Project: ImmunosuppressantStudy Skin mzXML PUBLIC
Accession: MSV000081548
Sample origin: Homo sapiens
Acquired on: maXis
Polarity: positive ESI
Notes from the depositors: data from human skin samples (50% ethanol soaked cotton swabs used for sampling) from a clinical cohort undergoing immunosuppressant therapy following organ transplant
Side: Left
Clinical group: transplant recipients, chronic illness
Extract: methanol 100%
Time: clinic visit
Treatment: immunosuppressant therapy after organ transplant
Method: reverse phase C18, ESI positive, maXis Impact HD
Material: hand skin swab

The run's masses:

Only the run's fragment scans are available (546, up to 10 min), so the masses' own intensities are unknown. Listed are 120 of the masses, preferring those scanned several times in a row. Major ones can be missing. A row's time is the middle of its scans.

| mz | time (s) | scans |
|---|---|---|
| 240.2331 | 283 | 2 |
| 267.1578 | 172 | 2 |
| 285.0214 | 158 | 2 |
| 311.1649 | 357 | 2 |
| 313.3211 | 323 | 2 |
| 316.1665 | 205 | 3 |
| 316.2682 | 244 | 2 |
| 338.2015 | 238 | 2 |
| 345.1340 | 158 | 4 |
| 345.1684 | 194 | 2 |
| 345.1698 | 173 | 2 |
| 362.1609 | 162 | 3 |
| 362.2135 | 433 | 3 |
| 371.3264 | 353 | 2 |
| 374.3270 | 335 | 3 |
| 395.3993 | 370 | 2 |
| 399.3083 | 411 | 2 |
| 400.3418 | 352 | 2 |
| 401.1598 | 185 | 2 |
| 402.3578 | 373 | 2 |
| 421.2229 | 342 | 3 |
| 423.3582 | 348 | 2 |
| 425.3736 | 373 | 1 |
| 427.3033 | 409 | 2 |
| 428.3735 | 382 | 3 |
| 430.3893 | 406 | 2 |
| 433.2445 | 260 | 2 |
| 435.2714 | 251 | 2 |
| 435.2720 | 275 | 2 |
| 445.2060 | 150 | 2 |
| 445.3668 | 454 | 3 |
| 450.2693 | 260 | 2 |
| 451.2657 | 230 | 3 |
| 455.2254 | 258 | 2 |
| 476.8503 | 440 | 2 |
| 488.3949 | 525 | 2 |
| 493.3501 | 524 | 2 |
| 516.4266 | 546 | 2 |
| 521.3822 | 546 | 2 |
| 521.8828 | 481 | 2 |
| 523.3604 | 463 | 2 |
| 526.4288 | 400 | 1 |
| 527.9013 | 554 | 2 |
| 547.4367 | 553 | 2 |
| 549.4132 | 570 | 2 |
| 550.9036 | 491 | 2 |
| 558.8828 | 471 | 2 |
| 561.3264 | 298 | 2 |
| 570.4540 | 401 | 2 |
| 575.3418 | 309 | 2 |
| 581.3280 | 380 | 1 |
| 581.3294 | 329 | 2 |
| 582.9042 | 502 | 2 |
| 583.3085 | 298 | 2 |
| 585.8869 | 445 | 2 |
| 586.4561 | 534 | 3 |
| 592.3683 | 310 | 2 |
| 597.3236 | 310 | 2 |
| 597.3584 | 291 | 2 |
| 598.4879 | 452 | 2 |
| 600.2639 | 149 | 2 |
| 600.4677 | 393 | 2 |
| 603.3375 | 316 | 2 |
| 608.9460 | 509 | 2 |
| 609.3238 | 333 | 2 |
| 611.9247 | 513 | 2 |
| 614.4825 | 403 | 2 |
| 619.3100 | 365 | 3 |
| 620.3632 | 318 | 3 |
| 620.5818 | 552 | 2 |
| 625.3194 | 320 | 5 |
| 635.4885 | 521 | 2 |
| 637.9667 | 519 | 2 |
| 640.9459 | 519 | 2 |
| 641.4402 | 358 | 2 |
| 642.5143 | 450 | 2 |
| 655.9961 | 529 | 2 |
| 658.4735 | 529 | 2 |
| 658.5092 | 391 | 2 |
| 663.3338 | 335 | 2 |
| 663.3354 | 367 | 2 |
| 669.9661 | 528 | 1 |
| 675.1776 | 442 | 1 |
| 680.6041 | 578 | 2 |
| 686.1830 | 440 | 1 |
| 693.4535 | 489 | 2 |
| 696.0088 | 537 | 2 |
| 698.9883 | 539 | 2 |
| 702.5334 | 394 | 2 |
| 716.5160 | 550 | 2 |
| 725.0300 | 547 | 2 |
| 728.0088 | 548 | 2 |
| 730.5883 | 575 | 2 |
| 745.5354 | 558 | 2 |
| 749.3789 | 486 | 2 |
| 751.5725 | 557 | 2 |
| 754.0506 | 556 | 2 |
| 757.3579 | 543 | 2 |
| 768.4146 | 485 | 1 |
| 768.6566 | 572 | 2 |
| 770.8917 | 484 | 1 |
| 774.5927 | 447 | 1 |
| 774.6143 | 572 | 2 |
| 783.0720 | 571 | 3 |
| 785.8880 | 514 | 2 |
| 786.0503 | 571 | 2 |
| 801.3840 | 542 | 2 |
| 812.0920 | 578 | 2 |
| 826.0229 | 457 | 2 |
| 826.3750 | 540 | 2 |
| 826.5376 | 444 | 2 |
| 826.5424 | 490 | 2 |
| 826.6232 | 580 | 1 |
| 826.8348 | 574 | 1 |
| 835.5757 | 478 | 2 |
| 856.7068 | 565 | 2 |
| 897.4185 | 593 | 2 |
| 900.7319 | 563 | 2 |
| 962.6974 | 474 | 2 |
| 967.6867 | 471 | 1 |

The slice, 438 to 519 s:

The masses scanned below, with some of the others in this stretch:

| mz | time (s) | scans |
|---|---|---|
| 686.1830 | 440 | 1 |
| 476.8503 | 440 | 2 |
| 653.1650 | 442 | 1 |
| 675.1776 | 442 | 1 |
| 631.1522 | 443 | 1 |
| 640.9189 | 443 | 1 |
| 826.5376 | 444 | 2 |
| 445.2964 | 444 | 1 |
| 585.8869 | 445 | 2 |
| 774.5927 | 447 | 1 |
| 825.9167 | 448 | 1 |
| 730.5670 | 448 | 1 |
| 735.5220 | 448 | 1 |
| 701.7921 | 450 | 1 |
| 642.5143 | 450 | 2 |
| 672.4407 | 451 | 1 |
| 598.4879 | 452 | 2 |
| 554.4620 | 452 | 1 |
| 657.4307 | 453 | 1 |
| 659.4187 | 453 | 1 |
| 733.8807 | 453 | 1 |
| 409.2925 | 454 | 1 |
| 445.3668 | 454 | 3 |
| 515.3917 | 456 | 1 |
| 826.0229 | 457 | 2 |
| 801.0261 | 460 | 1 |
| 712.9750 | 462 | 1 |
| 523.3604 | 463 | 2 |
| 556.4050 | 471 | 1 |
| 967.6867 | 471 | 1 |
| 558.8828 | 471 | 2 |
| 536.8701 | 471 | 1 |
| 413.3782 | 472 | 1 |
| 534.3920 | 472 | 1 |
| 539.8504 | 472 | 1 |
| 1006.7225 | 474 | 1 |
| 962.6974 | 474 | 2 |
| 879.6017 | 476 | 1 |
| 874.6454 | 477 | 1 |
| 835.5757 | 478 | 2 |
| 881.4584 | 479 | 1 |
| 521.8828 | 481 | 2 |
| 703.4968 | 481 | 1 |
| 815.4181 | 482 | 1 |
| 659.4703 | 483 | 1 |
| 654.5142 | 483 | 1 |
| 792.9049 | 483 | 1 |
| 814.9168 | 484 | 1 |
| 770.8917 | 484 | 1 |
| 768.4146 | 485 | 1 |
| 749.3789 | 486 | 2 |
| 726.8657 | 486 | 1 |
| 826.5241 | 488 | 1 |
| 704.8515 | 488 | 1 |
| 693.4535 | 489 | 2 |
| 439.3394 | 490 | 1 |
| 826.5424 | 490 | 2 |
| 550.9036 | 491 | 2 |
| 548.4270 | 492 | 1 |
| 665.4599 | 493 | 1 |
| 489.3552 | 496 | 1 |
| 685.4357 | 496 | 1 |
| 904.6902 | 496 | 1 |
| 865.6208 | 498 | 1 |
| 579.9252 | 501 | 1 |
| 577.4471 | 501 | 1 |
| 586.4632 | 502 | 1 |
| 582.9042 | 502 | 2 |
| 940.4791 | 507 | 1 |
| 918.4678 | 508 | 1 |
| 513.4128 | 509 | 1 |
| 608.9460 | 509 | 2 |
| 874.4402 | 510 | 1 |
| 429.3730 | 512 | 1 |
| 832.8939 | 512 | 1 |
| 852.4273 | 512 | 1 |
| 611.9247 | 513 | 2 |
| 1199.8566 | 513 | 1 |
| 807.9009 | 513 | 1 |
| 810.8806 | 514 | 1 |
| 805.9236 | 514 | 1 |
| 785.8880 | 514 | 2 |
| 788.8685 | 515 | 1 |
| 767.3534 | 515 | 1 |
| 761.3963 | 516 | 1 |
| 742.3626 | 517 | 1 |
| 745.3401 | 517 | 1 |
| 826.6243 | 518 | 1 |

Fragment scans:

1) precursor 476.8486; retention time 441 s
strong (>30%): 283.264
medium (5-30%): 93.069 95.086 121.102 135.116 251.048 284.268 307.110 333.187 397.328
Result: Small ions: 135.116 C10H15+, 121.102 C9H13+, 95.086 C7H11+, 93.069 C7H9+.

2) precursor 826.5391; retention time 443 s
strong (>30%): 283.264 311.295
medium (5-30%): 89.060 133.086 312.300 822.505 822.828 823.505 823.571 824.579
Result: A weak lead: PC 40:9;O, C48H78NO9P, [M+H-H2O]+. A better scan would help confirm this. Estimated probability 0.69.
Peaks:
- m/z 311.295 C20H39O2+

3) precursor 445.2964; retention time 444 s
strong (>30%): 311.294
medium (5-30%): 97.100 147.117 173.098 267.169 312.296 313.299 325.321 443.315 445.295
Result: Small ions: 147.117 C11H15+, 97.100 C7H13+.

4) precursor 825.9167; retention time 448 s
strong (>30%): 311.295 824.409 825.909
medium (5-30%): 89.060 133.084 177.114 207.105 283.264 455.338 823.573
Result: Small ions: 89.060 C4H9O2+. Often a marker: 89.060 (polyethylene glycol unit); isomers are possible.

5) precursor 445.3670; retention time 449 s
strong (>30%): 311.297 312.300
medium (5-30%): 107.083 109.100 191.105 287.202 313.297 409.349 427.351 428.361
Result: Ion formula probably C29H49O3+. A better scan would help confirm this.

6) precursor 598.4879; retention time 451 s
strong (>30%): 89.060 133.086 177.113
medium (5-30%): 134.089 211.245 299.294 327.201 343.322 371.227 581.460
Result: [M+NH4]+ of C31H64O9; a weak lead is CCCCCCCCCCCCCCCOCCOCCOCCOCCOCCOCCOCCOCCO or something close to it. Estimated probability 0.51. Class: Organooxygen compounds.
Structure candidates for C31H64O9 [M+NH4]+, most likely first:
- CCCCCCCCCCCCCCCOCCOCCOCCOCCOCCOCCOCCOCCO (41%)
- none of these (59%)
Peaks:
- m/z 299.294 C19H39O2+
- m/z 327.201 C14H31O8+
- m/z 371.227 C16H35O9+
- m/z 581.460 C31H65O9+ (NH3 lost)

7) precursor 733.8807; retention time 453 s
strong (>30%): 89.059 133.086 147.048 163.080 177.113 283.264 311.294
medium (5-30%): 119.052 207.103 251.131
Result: Small ions: 89.059 C4H9O2+. Often a marker: 89.059 (polyethylene glycol unit); isomers are possible.

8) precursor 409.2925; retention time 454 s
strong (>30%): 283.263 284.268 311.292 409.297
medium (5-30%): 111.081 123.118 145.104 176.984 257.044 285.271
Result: Small ions: 111.081 C7H11O+.

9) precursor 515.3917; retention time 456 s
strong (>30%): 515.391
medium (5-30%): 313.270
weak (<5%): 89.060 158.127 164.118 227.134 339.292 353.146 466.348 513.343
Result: Ion formula probably C27H56NaO7+. This ion alone may not settle the call.

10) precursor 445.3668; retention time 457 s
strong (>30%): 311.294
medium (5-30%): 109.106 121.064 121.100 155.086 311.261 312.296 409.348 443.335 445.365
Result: Ion formula probably C29H49O3+. Estimated probability 0.77.
Structure candidates for C29H48O3 [M+H]+, most likely first:
- C=C1C(=CC=C2CCCC3(C)C2CCC3C(C)CCCC(O)(CC)CC)CC(O)CC1O (22%)
- CCCCCOC(=O)CCC(C)C1CCC2C3CC=C4CC(O)CCC4(C)C3CCC12C (6%)
- CC(=O)OC1CCC2(C)C(=CCC3C2CCC2(C)C(C(C)CCCC(C)(C)O)CCC32)C1 (4%)
- C=C1C(O)CC(=CC=C2CCCC3(C)C2CCC3C(C)CCCC(O)(CC)CC)CC1O (4%)
- none of these (64%)
Peaks:
- m/z 121.064 C8H9O+
- m/z 121.100 C9H13+
- m/z 155.086 C12H11+
- m/z 311.294 C20H39O2+ (C9H10O lost)
- m/z 409.348 C29H45O+ (2 H2O lost)
- m/z 445.365 C29H49O3+ precursor

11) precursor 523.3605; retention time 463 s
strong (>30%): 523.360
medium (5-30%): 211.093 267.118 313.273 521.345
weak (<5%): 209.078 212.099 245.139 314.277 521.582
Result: The ion is C28H52NaO7+.

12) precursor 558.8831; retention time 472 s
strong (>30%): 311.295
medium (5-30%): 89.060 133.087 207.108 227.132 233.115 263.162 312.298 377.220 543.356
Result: Small ions: 89.060 C4H9O2+.

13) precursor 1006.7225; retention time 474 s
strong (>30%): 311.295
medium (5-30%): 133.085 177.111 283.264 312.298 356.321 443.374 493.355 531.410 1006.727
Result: C50H104NO18+; most likely C50H100O18 as [M+NH4]+. No structure assigned. A better scan would help confirm this. Estimated probability 0.87.
Structure candidates for C50H100O18 [M+NH4]+, most likely first:
- CCCCCCCCCCCCCCCCCC(=O)OCCOCCOCCOCCOCCOCCOCCOCCOCCOCCOCCOCCOCCOCCOCCOCCO (in silico) (17%)
- none of these (83%)
Peaks:
- m/z 311.295 C20H39O2+
- m/z 443.374 C26H51O5+
- m/z 493.355 C29H49O6+
- m/z 1006.727 C50H104NO18+ precursor

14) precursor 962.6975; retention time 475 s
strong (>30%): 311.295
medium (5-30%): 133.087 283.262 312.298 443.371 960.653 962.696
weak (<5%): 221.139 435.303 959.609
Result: C48H100NO17+; most likely C48H96O17 as [M+NH4]+. No structure assigned. A better scan would help confirm this. Estimated probability 0.78.
Structure candidates for C48H96O17 [M+NH4]+, most likely first:
- CCCCCCCCCCCCCCCCCC(=O)OCCOCCOCCOCCOCCOCCOCCOCCOCCOCCOCCOCCOCCOCCOCCO (in silico) (12%)
- none of these (88%)
Peaks:
- m/z 221.139 C10H21O5+
- m/z 311.295 C20H39O2+
- m/z 435.303 C33H39+
- m/z 443.371 C26H51O5+
- m/z 962.696 C48H100NO17+ precursor

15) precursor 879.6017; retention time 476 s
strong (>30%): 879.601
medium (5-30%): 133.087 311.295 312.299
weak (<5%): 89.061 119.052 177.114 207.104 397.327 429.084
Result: Small ions: 89.061 C4H9O2+. Often a marker: 89.061 (polyethylene glycol unit); isomers are possible.

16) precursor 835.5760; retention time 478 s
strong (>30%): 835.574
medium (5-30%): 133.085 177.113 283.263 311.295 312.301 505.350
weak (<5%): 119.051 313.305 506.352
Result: C42H84NaO14+; most likely C42H84O14 as [M+Na]+. No structure assigned. Estimated probability 0.88. Class: Fatty Acyls. This ion alone may not settle the call.
Peaks:
- m/z 311.295 C20H39O2+
- m/z 835.574 C42H84NaO14+ precursor

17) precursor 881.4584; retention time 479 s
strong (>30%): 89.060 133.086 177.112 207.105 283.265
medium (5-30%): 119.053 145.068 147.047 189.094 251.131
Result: Small ions: 89.060 C4H9O2+. Often a marker: 89.060 (polyethylene glycol unit); isomers are possible.

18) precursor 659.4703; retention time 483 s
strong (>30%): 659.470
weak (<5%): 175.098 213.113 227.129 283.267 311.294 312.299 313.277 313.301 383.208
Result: Ion formula probably C34H68NaO10+. This ion alone may not settle the call.

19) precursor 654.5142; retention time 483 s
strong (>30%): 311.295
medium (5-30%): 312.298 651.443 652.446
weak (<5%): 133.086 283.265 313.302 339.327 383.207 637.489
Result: [M+NH4]+ of C34H68O10; a weak lead is CCCCCCCCCCCCCCCCCC(=O)OCCOCCOCCOCCOCCOCCOCCOCCO or something close to it. Estimated probability 0.54.
Peaks:
- m/z 311.295 C20H39O2+

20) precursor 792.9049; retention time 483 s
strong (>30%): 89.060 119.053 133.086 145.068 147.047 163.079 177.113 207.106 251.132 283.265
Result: Small ions: 89.060 C4H9O2+. Often a marker: 89.060 (polyethylene glycol unit); isomers are possible.

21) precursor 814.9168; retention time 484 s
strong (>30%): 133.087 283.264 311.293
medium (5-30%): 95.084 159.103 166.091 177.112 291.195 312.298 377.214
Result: No confident match or formula.

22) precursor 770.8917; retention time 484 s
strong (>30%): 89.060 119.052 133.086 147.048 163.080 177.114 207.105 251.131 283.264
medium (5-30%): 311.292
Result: Small ions: 89.060 C4H9O2+. Often a marker: 89.060 (polyethylene glycol unit); isomers are possible.

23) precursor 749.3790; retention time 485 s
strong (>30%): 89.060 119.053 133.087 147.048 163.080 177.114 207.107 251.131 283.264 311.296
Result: Small ions: 89.060 C4H9O2+. Often a marker: 89.060 (polyethylene glycol unit); isomers are possible.

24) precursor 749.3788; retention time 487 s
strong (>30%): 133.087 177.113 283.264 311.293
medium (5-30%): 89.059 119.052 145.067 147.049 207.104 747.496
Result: Small ions: 89.059 C4H9O2+. Often a marker: 89.059 (polyethylene glycol unit); isomers are possible.

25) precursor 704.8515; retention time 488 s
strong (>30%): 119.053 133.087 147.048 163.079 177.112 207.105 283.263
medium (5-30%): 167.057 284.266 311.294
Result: Not annotated.

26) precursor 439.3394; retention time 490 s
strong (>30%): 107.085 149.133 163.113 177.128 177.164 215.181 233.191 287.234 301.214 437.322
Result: Small ions: 163.113 C11H15O+, 149.133 C11H17+, 107.085 C8H11+.

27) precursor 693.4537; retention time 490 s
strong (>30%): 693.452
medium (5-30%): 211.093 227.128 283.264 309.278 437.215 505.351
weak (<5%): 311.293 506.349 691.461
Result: Ion formula probably C37H66NaO10+.
Peaks:
- m/z 227.128 C12H19O4+
- m/z 311.293 C20H39O2+
- m/z 437.215 C21H34NaO8+
- m/z 693.452 C37H66NaO10+ precursor

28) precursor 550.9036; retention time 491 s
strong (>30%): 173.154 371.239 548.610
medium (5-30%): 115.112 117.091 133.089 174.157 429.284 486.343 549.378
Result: Small ions: 173.154 C10H21O2+, 115.112 C7H15O+.

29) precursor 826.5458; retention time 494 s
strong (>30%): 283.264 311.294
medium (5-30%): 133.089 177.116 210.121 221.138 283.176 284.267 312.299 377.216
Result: Probably PI 32:1, C41H77O13P, as [M+NH4]+. Estimated probability 0.70.
Peaks:
- m/z 221.138 C10H21O5+
- m/z 283.176 C12H27O7+
- m/z 311.294 C20H39O2+
- m/z 377.216 C18H33O8+

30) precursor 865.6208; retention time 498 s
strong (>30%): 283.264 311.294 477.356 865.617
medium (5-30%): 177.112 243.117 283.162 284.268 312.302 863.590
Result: Ion formula probably C44H90NaO14+. This ion alone may not settle the call. Estimated probability 0.72.
Peaks:
- m/z 243.117 C19H15+
- m/z 311.294 C20H39O2+
- m/z 865.617 C44H90NaO14+ precursor

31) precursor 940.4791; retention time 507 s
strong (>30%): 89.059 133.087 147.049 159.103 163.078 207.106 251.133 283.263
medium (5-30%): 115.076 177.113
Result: Small ions: 89.059 C4H9O2+. Often a marker: 89.059 (polyethylene glycol unit); isomers are possible.

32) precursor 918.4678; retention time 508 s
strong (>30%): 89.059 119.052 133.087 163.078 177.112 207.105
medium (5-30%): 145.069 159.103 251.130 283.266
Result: Small ions: 89.059 C4H9O2+. Often a marker: 89.059 (polyethylene glycol unit); isomers are possible.

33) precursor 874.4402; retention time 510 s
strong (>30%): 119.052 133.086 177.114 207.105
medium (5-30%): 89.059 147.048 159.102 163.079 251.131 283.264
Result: Small ions: 159.102 C8H15O3+, 89.059 C4H9O2+. Often a marker: 89.059 (polyethylene glycol unit); isomers are possible.

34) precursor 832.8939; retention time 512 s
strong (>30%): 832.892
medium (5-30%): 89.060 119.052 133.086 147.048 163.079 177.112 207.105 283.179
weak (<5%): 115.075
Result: Small ions: 89.060 C4H9O2+. Often a marker: 89.060 (polyethylene glycol unit); isomers are possible.

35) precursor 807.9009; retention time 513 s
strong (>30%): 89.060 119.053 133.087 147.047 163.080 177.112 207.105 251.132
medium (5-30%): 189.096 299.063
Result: Small ions: 89.060 C4H9O2+. Often a marker: 89.060 (polyethylene glycol unit); isomers are possible.

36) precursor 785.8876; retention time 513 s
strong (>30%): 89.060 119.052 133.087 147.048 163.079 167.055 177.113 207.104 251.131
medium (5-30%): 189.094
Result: Small ions: 89.060 C4H9O2+. Often a marker: 89.060 (polyethylene glycol unit); isomers are possible.

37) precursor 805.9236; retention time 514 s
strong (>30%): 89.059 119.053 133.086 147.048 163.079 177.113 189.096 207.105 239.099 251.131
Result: Small ions: 89.059 C4H9O2+. Often a marker: 89.059 (polyethylene glycol unit); isomers are possible.

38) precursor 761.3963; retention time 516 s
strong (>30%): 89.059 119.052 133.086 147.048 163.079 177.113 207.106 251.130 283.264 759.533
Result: Small ions: 89.059 C4H9O2+. Often a marker: 89.059 (polyethylene glycol unit); isomers are possible.

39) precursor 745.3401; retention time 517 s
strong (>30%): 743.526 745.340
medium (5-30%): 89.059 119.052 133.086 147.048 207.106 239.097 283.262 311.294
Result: Small ions: 89.059 C4H9O2+. Often a marker: 89.059 (polyethylene glycol unit); isomers are possible.

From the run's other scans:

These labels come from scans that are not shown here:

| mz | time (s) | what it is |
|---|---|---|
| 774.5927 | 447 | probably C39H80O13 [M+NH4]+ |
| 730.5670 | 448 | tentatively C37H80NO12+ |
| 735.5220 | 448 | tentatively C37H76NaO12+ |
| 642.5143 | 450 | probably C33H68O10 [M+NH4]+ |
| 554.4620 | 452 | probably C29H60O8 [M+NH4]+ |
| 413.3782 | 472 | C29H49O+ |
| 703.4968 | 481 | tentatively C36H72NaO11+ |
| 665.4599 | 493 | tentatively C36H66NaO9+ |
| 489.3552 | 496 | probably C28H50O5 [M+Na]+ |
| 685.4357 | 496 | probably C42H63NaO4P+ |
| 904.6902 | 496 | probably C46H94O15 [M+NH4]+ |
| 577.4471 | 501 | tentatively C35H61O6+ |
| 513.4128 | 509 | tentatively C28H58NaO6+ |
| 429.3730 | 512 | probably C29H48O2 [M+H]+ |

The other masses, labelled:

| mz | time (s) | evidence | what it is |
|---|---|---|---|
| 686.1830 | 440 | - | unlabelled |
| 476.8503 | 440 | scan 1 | unlabelled |
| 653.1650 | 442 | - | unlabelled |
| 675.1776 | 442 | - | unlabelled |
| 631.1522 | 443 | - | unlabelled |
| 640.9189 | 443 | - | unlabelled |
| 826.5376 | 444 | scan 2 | tentatively PC 40:9;O, C48H78NO9P [M+H-H2O]+ |
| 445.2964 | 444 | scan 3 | unlabelled |
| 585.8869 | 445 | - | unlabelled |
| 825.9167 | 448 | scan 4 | unlabelled |
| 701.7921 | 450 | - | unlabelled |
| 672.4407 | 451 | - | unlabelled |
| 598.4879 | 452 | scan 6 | tentatively CCCCCCCCCCCCCCCOCCOCCOCCOCCOCCOCCOCCOCCO or an isomer, C31H64O9 [M+NH4]+, usually a lab contaminant |
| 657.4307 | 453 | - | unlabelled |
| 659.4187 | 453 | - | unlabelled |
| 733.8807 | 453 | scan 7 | unlabelled |
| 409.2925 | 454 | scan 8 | unlabelled |
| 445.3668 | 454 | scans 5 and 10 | tentatively C29H49O3+ |
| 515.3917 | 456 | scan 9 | tentatively C27H56NaO7+ |
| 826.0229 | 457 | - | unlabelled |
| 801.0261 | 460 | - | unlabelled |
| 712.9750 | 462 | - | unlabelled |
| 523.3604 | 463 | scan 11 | probably C28H52NaO7+ |
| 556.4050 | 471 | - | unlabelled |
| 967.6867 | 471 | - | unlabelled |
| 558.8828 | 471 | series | likely an ethoxylated polymer, one of a series with steps of C2H4O |
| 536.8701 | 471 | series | likely an ethoxylated polymer, one of a series with steps of C2H4O |
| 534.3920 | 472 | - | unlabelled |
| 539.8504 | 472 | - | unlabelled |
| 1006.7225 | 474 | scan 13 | probably C50H100O18 [M+NH4]+ |
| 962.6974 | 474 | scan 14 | probably C48H96O17 [M+NH4]+ |
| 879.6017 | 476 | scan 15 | unlabelled |
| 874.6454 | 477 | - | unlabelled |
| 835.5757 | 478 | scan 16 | probably C42H84O14 [M+Na]+ |
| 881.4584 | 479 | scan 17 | unlabelled |
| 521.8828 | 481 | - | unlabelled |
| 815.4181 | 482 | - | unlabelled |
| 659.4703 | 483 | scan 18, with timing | probably [M+Na]+ of the molecule that gives 654.5142 (C34H68O10), usually a lab contaminant |
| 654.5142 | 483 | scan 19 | tentatively CCCCCCCCCCCCCCCCCC(=O)OCCOCCOCCOCCOCCOCCOCCOCCO or an isomer, C34H68O10 [M+NH4]+, usually a lab contaminant |
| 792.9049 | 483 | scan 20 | unlabelled |
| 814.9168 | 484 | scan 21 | unlabelled |
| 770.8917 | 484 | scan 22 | unlabelled |
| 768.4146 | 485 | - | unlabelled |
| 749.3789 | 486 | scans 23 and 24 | unlabelled |
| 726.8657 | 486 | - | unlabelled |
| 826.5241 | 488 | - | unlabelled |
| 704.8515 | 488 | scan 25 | unlabelled |
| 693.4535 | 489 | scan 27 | tentatively C37H66NaO10+ |
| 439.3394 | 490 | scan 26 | unlabelled |
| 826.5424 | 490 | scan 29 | likely PI 32:1, C41H77O13P [M+NH4]+ |
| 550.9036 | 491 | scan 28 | unlabelled |
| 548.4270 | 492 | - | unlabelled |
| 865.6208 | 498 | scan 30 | tentatively C44H90NaO14+ |
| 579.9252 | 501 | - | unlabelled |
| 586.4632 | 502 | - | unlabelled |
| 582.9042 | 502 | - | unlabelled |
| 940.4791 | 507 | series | likely an ethoxylated polymer, one of a series with steps of C2H4O |
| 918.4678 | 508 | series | likely an ethoxylated polymer, one of a series with steps of C2H4O |
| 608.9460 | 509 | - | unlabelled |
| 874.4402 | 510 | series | likely an ethoxylated polymer, one of a series with steps of C2H4O |
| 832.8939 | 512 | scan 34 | unlabelled |
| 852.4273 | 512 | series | likely an ethoxylated polymer, one of a series with steps of C2H4O |
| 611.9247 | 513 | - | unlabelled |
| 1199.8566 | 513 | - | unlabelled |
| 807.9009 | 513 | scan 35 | unlabelled |
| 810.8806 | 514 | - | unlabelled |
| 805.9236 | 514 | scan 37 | unlabelled |
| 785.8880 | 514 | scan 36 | unlabelled |
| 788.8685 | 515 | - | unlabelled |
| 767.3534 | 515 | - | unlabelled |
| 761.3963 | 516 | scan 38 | unlabelled |
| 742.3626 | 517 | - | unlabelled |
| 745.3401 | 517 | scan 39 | unlabelled |
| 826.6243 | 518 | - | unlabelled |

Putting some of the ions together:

- At 483 s, 2 masses probably come from one molecule, tentatively CCCCCCCCCCCCCCCCCC(=O)OCCOCCOCCOCCOCCOCCOCCOCCO or an isomer (C34H68O10), usually a lab contaminant: 654.5142 [M+NH4]+ and 659.4703 [M+Na]+.